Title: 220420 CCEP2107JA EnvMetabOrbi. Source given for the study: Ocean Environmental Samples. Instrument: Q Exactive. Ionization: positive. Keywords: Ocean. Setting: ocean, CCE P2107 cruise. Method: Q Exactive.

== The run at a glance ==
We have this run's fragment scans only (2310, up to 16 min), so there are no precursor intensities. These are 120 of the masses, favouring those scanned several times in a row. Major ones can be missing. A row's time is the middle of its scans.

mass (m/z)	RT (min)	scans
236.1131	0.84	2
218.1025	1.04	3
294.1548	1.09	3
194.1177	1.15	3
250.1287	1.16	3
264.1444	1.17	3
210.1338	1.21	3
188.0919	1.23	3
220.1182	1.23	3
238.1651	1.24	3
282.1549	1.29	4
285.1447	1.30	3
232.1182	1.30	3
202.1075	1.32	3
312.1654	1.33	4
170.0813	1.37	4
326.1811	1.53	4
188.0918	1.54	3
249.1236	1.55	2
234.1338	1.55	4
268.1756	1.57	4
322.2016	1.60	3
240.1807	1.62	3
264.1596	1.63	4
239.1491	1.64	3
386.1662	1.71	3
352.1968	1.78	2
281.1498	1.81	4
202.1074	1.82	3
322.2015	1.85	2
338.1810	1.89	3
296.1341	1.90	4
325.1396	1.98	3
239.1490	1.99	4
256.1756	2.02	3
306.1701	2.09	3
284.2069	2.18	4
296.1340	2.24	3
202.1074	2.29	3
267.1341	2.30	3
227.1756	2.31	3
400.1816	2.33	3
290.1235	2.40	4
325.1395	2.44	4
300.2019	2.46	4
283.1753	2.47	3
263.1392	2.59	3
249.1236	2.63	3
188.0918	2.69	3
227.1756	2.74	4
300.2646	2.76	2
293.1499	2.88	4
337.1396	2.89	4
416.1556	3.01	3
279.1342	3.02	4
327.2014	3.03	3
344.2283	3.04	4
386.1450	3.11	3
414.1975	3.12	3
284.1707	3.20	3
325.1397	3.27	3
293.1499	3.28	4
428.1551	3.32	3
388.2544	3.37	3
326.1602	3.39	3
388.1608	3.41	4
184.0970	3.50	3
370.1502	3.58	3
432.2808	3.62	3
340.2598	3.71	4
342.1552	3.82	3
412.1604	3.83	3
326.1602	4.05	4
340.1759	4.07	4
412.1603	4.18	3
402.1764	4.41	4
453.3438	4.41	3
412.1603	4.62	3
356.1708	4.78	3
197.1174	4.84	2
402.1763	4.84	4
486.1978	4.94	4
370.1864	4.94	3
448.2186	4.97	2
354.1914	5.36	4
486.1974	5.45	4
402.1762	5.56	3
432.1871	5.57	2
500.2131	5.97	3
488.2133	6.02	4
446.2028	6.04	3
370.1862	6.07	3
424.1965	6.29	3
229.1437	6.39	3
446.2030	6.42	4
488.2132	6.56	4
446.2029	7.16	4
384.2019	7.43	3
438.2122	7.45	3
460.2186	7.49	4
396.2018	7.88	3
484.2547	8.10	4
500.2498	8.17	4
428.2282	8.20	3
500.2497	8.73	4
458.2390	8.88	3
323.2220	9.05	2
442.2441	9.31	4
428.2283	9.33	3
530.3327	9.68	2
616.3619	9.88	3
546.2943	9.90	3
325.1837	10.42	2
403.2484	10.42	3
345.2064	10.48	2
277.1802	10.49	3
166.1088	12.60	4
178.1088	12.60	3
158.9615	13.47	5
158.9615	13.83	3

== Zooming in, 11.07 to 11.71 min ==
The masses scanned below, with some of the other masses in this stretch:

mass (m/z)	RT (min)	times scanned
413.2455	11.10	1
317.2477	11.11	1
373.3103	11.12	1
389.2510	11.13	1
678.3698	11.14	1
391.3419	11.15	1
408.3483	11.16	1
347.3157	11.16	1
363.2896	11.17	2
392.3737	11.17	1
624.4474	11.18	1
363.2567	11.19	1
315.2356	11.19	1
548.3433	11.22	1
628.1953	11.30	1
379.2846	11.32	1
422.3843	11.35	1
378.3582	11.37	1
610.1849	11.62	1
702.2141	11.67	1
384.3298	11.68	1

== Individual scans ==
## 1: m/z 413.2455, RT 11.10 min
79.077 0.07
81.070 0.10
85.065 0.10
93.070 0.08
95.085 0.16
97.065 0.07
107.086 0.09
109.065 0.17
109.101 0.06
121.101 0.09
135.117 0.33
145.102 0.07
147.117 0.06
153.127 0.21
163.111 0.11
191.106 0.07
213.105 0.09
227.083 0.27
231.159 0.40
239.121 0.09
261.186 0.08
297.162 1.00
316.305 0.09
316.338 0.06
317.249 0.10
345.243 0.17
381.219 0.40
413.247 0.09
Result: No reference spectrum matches. Candidate ion formulas, none certain: C22H38O5P+ 0.50. The first would be C22H37O5P as [M+H]+. Under C22H38O5P+: fragment formulas: 381.219 C21H34O4P+, 317.249 C21H33O2+, 297.162 C16H26O3P+, 261.186 C17H25O2+, 227.083 C11H16O3P+, 191.106 C12H15O2+, 163.111 C11H15O+, 153.127 C10H17O+, 147.117 C11H15+, 145.102 C11H13+, 135.117 C10H15+, 121.101 C9H13+, 109.101 C8H13+, 109.065 C7H9O+, 107.086 C8H11+, 97.065 C6H9O+, 95.085 C7H11+, 93.070 C7H9+, 85.065 C5H9O+, 81.070 C6H9+. Losses from the precursor: CH4O to 381.219.

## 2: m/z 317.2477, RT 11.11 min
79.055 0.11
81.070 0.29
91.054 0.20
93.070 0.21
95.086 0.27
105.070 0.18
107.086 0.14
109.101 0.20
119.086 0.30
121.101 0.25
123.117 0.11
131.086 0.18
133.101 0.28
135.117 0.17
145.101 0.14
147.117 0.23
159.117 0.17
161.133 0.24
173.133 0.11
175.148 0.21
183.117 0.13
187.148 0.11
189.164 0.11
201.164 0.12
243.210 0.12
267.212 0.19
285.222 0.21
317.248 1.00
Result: Ion formula C21H33O2+; adduct and structure open.
Assigned peaks: 79.055 C6H7+ | 81.070 C6H9+ | 91.054 C7H7+ | 93.070 C7H9+ | 95.086 C7H11+ | 105.070 C8H9+ | 107.086 C8H11+ | 109.101 C8H13+ | 119.086 C9H11+ (C12H22O2 lost) | 121.101 C9H13+ (C12H20O2 lost) | 123.117 C9H15+ (C12H18O2 lost) | 131.086 C10H11+ (C11H22O2 lost) | 133.101 C10H13+ (C11H20O2 lost) | 135.117 C10H15+ (C11H18O2 lost) | 145.101 C11H13+ (C10H20O2 lost) | 147.117 C11H15+ (C10H18O2 lost) | 159.117 C12H15+ (C9H18O2 lost) | 161.133 C12H17+ (C9H16O2 lost) | 173.133 C13H17+ (C8H16O2 lost) | 175.148 C13H19+ (C8H14O2 lost) | 187.148 C14H19+ (C7H14O2 lost) | 189.164 C14H21+ (C7H12O2 lost) | 201.164 C15H21+ (C6H12O2 lost) | 243.210 C18H27+ (C3H6O2 lost) | 267.212 C20H27+ | 285.222 C20H29O+ (CH4O lost) | 317.248 precursor

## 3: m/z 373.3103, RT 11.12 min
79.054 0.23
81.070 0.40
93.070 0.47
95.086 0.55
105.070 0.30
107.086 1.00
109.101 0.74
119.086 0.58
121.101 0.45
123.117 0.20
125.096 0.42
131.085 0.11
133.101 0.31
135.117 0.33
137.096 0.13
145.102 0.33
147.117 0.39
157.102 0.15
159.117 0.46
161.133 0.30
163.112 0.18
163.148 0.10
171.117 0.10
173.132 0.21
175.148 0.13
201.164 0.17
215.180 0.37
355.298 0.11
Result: Ion formula C25H41O2+; adduct and structure open.
Assigned peaks: 79.054 C6H7+ | 81.070 C6H9+ | 93.070 C7H9+ | 95.086 C7H11+ | 105.070 C8H9+ | 107.086 C8H11+ | 109.101 C8H13+ | 119.086 C9H11+ | 121.101 C9H13+ | 123.117 C9H15+ | 125.096 C8H13O+ | 131.085 C10H11+ | 133.101 C10H13+ | 135.117 C10H15+ | 137.096 C9H13O+ | 145.102 C11H13+ | 147.117 C11H15+ | 157.102 C12H13+ | 159.117 C12H15+ | 161.133 C12H17+ | 163.112 C11H15O+ | 163.148 C12H19+ | 171.117 C13H15+ | 173.132 C13H17+ | 175.148 C13H19+ (C12H22O2 lost) | 201.164 C15H21+ (C10H20O2 lost) | 215.180 C16H23+ (C9H18O2 lost)

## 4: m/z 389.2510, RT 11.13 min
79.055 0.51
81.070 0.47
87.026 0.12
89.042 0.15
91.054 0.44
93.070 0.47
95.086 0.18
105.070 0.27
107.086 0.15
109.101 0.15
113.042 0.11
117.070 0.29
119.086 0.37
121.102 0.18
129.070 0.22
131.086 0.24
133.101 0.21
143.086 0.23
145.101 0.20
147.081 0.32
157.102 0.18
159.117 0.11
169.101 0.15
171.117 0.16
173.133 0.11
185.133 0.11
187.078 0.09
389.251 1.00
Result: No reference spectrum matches. Candidate ion formulas, none certain: C24H37O2S+ 0.14. By mass alone: 173.133 C13H17+, 171.117 C13H15+, 169.101 C13H13+, 159.117 C12H15+, 157.102 C12H13+, 145.101 C11H13+, 143.086 C11H11+, 133.101 C10H13+, 131.086 C10H11+, 129.070 C10H9+, 121.102 C9H13+, 119.086 C9H11+, 117.070 C9H9+, 109.101 C8H13+, 107.086 C8H11+, 105.070 C8H9+, 95.086 C7H11+, 93.070 C7H9+, 91.054 C7H7+, 81.070 C6H9+, 79.055 C6H7+. Often a marker: 91.054 (benzyl or tropylium); isomers are possible.

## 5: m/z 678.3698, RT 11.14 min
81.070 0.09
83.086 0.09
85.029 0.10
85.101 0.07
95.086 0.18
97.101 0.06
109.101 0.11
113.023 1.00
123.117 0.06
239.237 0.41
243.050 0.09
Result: Ion formula probably C32H56NO14+.
Assigned peaks: 81.070 C6H9+ | 83.086 C6H11+ | 85.029 C4H5O2+ | 85.101 C6H13+ | 95.086 C7H11+ | 97.101 C7H13+ | 109.101 C8H13+ | 113.023 C5H5O3+ | 123.117 C9H15+ | 239.237 C16H31O+ | 243.050 C10H11O7+

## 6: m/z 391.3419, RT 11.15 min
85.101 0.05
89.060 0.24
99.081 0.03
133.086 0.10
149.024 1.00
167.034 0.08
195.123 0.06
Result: Ion formula C22H47O5+; adduct and structure open.

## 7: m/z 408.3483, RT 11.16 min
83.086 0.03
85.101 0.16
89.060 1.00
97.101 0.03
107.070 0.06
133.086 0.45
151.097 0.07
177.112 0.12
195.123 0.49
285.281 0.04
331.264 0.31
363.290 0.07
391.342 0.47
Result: Ion formula probably C25H46NO3+.
Assigned peaks: 85.101 C6H13+ | 107.070 C4H11O3+ | 331.264 C22H35O2+ | 363.290 C23H39O3+ (C2H7N lost)

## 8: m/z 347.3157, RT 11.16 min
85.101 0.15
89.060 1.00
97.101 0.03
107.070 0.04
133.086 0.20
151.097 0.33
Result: [M+H]+ of C20H42O4; probably 2-[2-(2-tetradecoxyethoxy)ethoxy]ethanol, CCCCCCCCCCCCCCOCCOCCOCCO or a near isomer.
Assigned peaks: 85.101 C6H13+ | 151.097 C6H15O4+ (C14H28 lost)

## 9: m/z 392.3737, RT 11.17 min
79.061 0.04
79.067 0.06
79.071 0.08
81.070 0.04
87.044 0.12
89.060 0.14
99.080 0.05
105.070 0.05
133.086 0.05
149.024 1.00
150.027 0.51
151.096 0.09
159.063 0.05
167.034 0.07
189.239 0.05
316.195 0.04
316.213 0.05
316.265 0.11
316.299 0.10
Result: Ion formula C22H50NO4+; adduct and structure open. This scan alone may not settle the call.

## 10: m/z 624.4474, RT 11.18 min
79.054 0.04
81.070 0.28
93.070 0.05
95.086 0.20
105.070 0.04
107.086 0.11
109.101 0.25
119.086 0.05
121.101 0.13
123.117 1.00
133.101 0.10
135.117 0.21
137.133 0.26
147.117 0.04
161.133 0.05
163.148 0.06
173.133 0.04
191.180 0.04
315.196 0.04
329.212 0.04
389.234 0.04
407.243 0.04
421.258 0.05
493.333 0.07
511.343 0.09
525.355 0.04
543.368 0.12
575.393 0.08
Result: C35H62NO8+; most likely C35H58O8 as [M+NH4]+. No structure assigned.
Assigned peaks: 81.070 C6H9+ | 93.070 C7H9+ | 95.086 C7H11+ | 107.086 C8H11+ | 109.101 C8H13+ | 119.086 C9H11+ | 121.101 C9H13+ | 123.117 C9H15+ | 133.101 C10H13+ | 135.117 C10H15+ | 137.133 C10H17+ | 161.133 C12H17+ | 163.148 C12H19+ | 173.133 C13H17+ | 407.243 C23H35O6+ | 421.258 C24H37O6+ | 493.333 C32H45O4+ | 511.343 C32H47O5+ | 543.368 C33H51O6+

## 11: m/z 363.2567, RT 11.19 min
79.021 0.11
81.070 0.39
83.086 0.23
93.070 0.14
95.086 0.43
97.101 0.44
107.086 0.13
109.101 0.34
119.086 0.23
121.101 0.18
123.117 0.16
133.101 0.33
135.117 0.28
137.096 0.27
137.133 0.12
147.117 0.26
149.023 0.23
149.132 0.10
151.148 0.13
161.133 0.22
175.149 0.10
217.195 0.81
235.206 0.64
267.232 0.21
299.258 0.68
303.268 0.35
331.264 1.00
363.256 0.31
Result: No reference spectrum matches. No formula scored well. By mass alone: 161.133 C12H17+, 151.148 C11H19+, 149.132 C11H17+, 147.117 C11H15+, 137.133 C10H17+, 137.096 C9H13O+, 135.117 C10H15+, 133.101 C10H13+, 123.117 C9H15+, 121.101 C9H13+, 119.086 C9H11+, 109.101 C8H13+, 107.086 C8H11+, 97.101 C7H13+, 95.086 C7H11+, 93.070 C7H9+, 83.086 C6H11+, 81.070 C6H9+.

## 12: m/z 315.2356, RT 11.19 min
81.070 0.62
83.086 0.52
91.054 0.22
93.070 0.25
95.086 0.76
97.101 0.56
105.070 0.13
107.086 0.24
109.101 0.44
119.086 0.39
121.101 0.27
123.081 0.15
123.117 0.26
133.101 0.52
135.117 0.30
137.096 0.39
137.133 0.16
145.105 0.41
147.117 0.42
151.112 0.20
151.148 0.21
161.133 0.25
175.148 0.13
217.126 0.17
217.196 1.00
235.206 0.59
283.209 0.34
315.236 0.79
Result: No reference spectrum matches. Candidate ion formulas, none certain: C18H35O2S+ 0.89. Under C18H35O2S+: fragments: 283.209 C17H31OS+, 235.206 C16H27O+, 217.196 C16H25+, 217.126 C11H21O2S+, 161.133 C12H17+, 151.148 C11H19+, 151.112 C10H15O+, 147.117 C11H15+, 145.105 C8H17S+, 137.133 C10H17+, 137.096 C9H13O+, 135.117 C10H15+, 133.101 C10H13+, 123.117 C9H15+, 123.081 C8H11O+, 121.101 C9H13+, 119.086 C9H11+, 109.101 C8H13+, 107.086 C8H11+, 105.070 C8H9+, 97.101 C7H13+, 95.086 C7H11+, 93.070 C7H9+, 91.054 C7H7+, 83.086 C6H11+, 81.070 C6H9+. Losses from the precursor: CH4O to 283.209.

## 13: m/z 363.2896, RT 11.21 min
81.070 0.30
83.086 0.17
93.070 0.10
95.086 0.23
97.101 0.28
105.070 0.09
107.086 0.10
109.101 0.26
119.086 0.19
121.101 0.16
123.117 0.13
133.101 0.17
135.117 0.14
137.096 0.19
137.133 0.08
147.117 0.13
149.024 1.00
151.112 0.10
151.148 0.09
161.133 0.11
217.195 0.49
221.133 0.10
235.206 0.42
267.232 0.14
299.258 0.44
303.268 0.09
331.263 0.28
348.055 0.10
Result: Ion formula probably C23H39O3+.
Assigned peaks: 81.070 C6H9+ | 83.086 C6H11+ | 93.070 C7H9+ | 95.086 C7H11+ | 97.101 C7H13+ | 105.070 C8H9+ | 107.086 C8H11+ | 109.101 C8H13+ | 119.086 C9H11+ | 121.101 C9H13+ | 123.117 C9H15+ | 133.101 C10H13+ | 135.117 C10H15+ | 137.096 C9H13O+ | 137.133 C10H17+ | 147.117 C11H15+ | 151.112 C10H15O+ | 151.148 C11H19+ | 161.133 C12H17+ | 217.195 C16H25+ (C7H14O3 lost) | 235.206 C16H27O+ (C7H12O2 lost) | 267.232 C17H31O2+ (C6H8O lost) | 299.258 C18H35O3+ (C5H4 lost) | 303.268 C21H35O+ (C2H4O2 lost) | 331.263 C22H35O2+ (CH4O lost)

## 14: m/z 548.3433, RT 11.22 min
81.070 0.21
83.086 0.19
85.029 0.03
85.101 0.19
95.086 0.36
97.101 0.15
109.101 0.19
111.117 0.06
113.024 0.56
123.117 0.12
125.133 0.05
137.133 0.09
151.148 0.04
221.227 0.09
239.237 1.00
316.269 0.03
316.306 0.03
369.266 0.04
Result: C27H50NO10+; most likely C27H46O10 as [M+NH4]+. No structure assigned.
Assigned peaks: 81.070 C6H9+ | 83.086 C6H11+ | 85.101 C6H13+ | 95.086 C7H11+ | 97.101 C7H13+ | 109.101 C8H13+ | 111.117 C8H15+ | 113.024 C5H5O3+ | 123.117 C9H15+ | 125.133 C9H17+ | 137.133 C10H17+ | 151.148 C11H19+ | 221.227 C16H29+ | 239.237 C16H31O+

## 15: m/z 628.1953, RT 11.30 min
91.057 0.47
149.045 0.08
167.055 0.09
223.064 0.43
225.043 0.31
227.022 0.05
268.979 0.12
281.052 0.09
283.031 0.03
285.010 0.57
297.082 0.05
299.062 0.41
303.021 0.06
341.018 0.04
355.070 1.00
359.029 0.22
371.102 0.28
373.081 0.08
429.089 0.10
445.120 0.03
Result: Likely siloxane background ion.

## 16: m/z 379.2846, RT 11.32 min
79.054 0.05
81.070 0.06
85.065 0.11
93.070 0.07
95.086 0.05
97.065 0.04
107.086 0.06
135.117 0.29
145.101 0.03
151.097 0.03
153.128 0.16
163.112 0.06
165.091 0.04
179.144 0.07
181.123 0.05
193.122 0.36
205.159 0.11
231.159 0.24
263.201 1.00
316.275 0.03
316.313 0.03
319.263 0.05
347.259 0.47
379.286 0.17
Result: Ion formula C23H39O4+; adduct and structure open.
Assigned peaks: 79.054 C6H7+ | 81.070 C6H9+ | 85.065 C5H9O+ | 93.070 C7H9+ | 95.086 C7H11+ | 97.065 C6H9O+ | 107.086 C8H11+ | 135.117 C10H15+ | 153.128 C10H17O+ | 163.112 C11H15O+ | 179.144 C12H19O+ | 181.123 C11H17O2+ (C12H22O2 lost) | 193.122 C12H17O2+ (C11H22O2 lost) | 205.159 C14H21O+ (C9H18O3 lost) | 231.159 C12H23O4+ (C11H16 lost) | 263.201 C17H27O2+ (C6H12O2 lost) | 319.263 C21H35O2+ (C2H4O2 lost) | 347.259 C22H35O3+ (CH4O lost) | 379.286 precursor

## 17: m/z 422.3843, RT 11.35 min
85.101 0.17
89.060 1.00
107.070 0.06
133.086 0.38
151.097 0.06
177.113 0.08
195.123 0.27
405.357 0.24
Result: [M+NH4]+ of C23H48O5; a weak lead is 2-[2-[2-(2-pentadecoxyethoxy)ethoxy]ethoxy]ethanol, CCCCCCCCCCCCCCCOCCOCCOCCOCCO or something close to it.
Assigned peaks: 85.101 C6H13+ | 107.070 C4H11O3+ | 151.097 C6H15O4+ | 195.123 C8H19O5+ | 405.357 C23H49O5+ (NH3 lost)

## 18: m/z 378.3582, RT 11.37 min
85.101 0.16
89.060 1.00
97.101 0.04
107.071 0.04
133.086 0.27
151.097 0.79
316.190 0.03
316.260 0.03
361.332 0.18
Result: C21H48NO4+; most likely C21H44O4 as [M+NH4]+. No structure assigned.
Assigned peaks: 85.101 C6H13+ | 151.097 C6H15O4+ | 361.332 C21H45O4+ (NH3 lost)
Chance of each structure for C21H44O4 [M+NH4]+: 2-[2-(2-pentadecoxyethoxy)ethoxy]ethanol, CCCCCCCCCCCCCCCOCCOCCOCCO (62%) | something else (38%)

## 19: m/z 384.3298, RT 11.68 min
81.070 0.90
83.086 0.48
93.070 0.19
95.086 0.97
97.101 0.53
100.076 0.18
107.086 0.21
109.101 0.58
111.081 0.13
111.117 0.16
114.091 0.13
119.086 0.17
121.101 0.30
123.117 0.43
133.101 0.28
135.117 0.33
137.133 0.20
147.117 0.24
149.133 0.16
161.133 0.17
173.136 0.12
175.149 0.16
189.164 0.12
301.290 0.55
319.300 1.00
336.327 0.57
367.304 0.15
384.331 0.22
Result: C23H46NOS+; most likely C23H45NOS as [M+H]+. No structure assigned.
Assigned peaks: 81.070 C6H9+ | 83.086 C6H11+ | 93.070 C7H9+ | 95.086 C7H11+ | 97.101 C7H13+ | 100.076 C5H10NO+ | 107.086 C8H11+ | 109.101 C8H13+ | 111.081 C7H11O+ | 111.117 C8H15+ | 114.091 C6H12NO+ | 119.086 C9H11+ | 121.101 C9H13+ | 123.117 C9H15+ | 133.101 C10H13+ | 135.117 C10H15+ | 137.133 C10H17+ | 147.117 C11H15+ | 149.133 C11H17+ | 161.133 C12H17+ | 173.136 C10H21S+ | 175.149 C13H19+ | 189.164 C14H21+ | 301.290 C22H37+ | 319.300 C22H39O+ | 336.327 C22H42NO+ (CH4S lost) | 367.304 C23H43OS+ (NH3 lost) | 384.331 precursor

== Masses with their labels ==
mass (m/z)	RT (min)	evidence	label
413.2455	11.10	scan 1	unknown
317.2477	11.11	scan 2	C21H33O2+
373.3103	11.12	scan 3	C25H41O2+
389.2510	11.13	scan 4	unknown
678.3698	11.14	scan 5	tentatively C32H56NO14+
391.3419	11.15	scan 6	probably C22H47O5+
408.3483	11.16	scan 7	tentatively C25H46NO3+
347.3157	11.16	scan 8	likely 2-[2-(2-tetradecoxyethoxy)ethoxy]ethanol or an isomer, C20H42O4 [M+H]+, usually a lab contaminant
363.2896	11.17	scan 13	tentatively C23H39O3+
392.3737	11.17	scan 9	probably C22H50NO4+
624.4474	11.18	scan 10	probably C35H58O8 [M+NH4]+
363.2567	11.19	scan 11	unknown
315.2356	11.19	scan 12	unknown
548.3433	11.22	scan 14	probably C27H46O10 [M+NH4]+
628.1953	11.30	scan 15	probably a siloxane background ion
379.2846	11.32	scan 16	C23H39O4+
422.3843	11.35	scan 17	tentatively 2-[2-[2-(2-pentadecoxyethoxy)ethoxy]ethoxy]ethanol or an isomer, C23H48O5 [M+NH4]+, usually a lab contaminant
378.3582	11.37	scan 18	probably C21H44O4 [M+NH4]+
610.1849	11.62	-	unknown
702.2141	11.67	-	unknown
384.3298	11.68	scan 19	probably C23H45NOS [M+H]+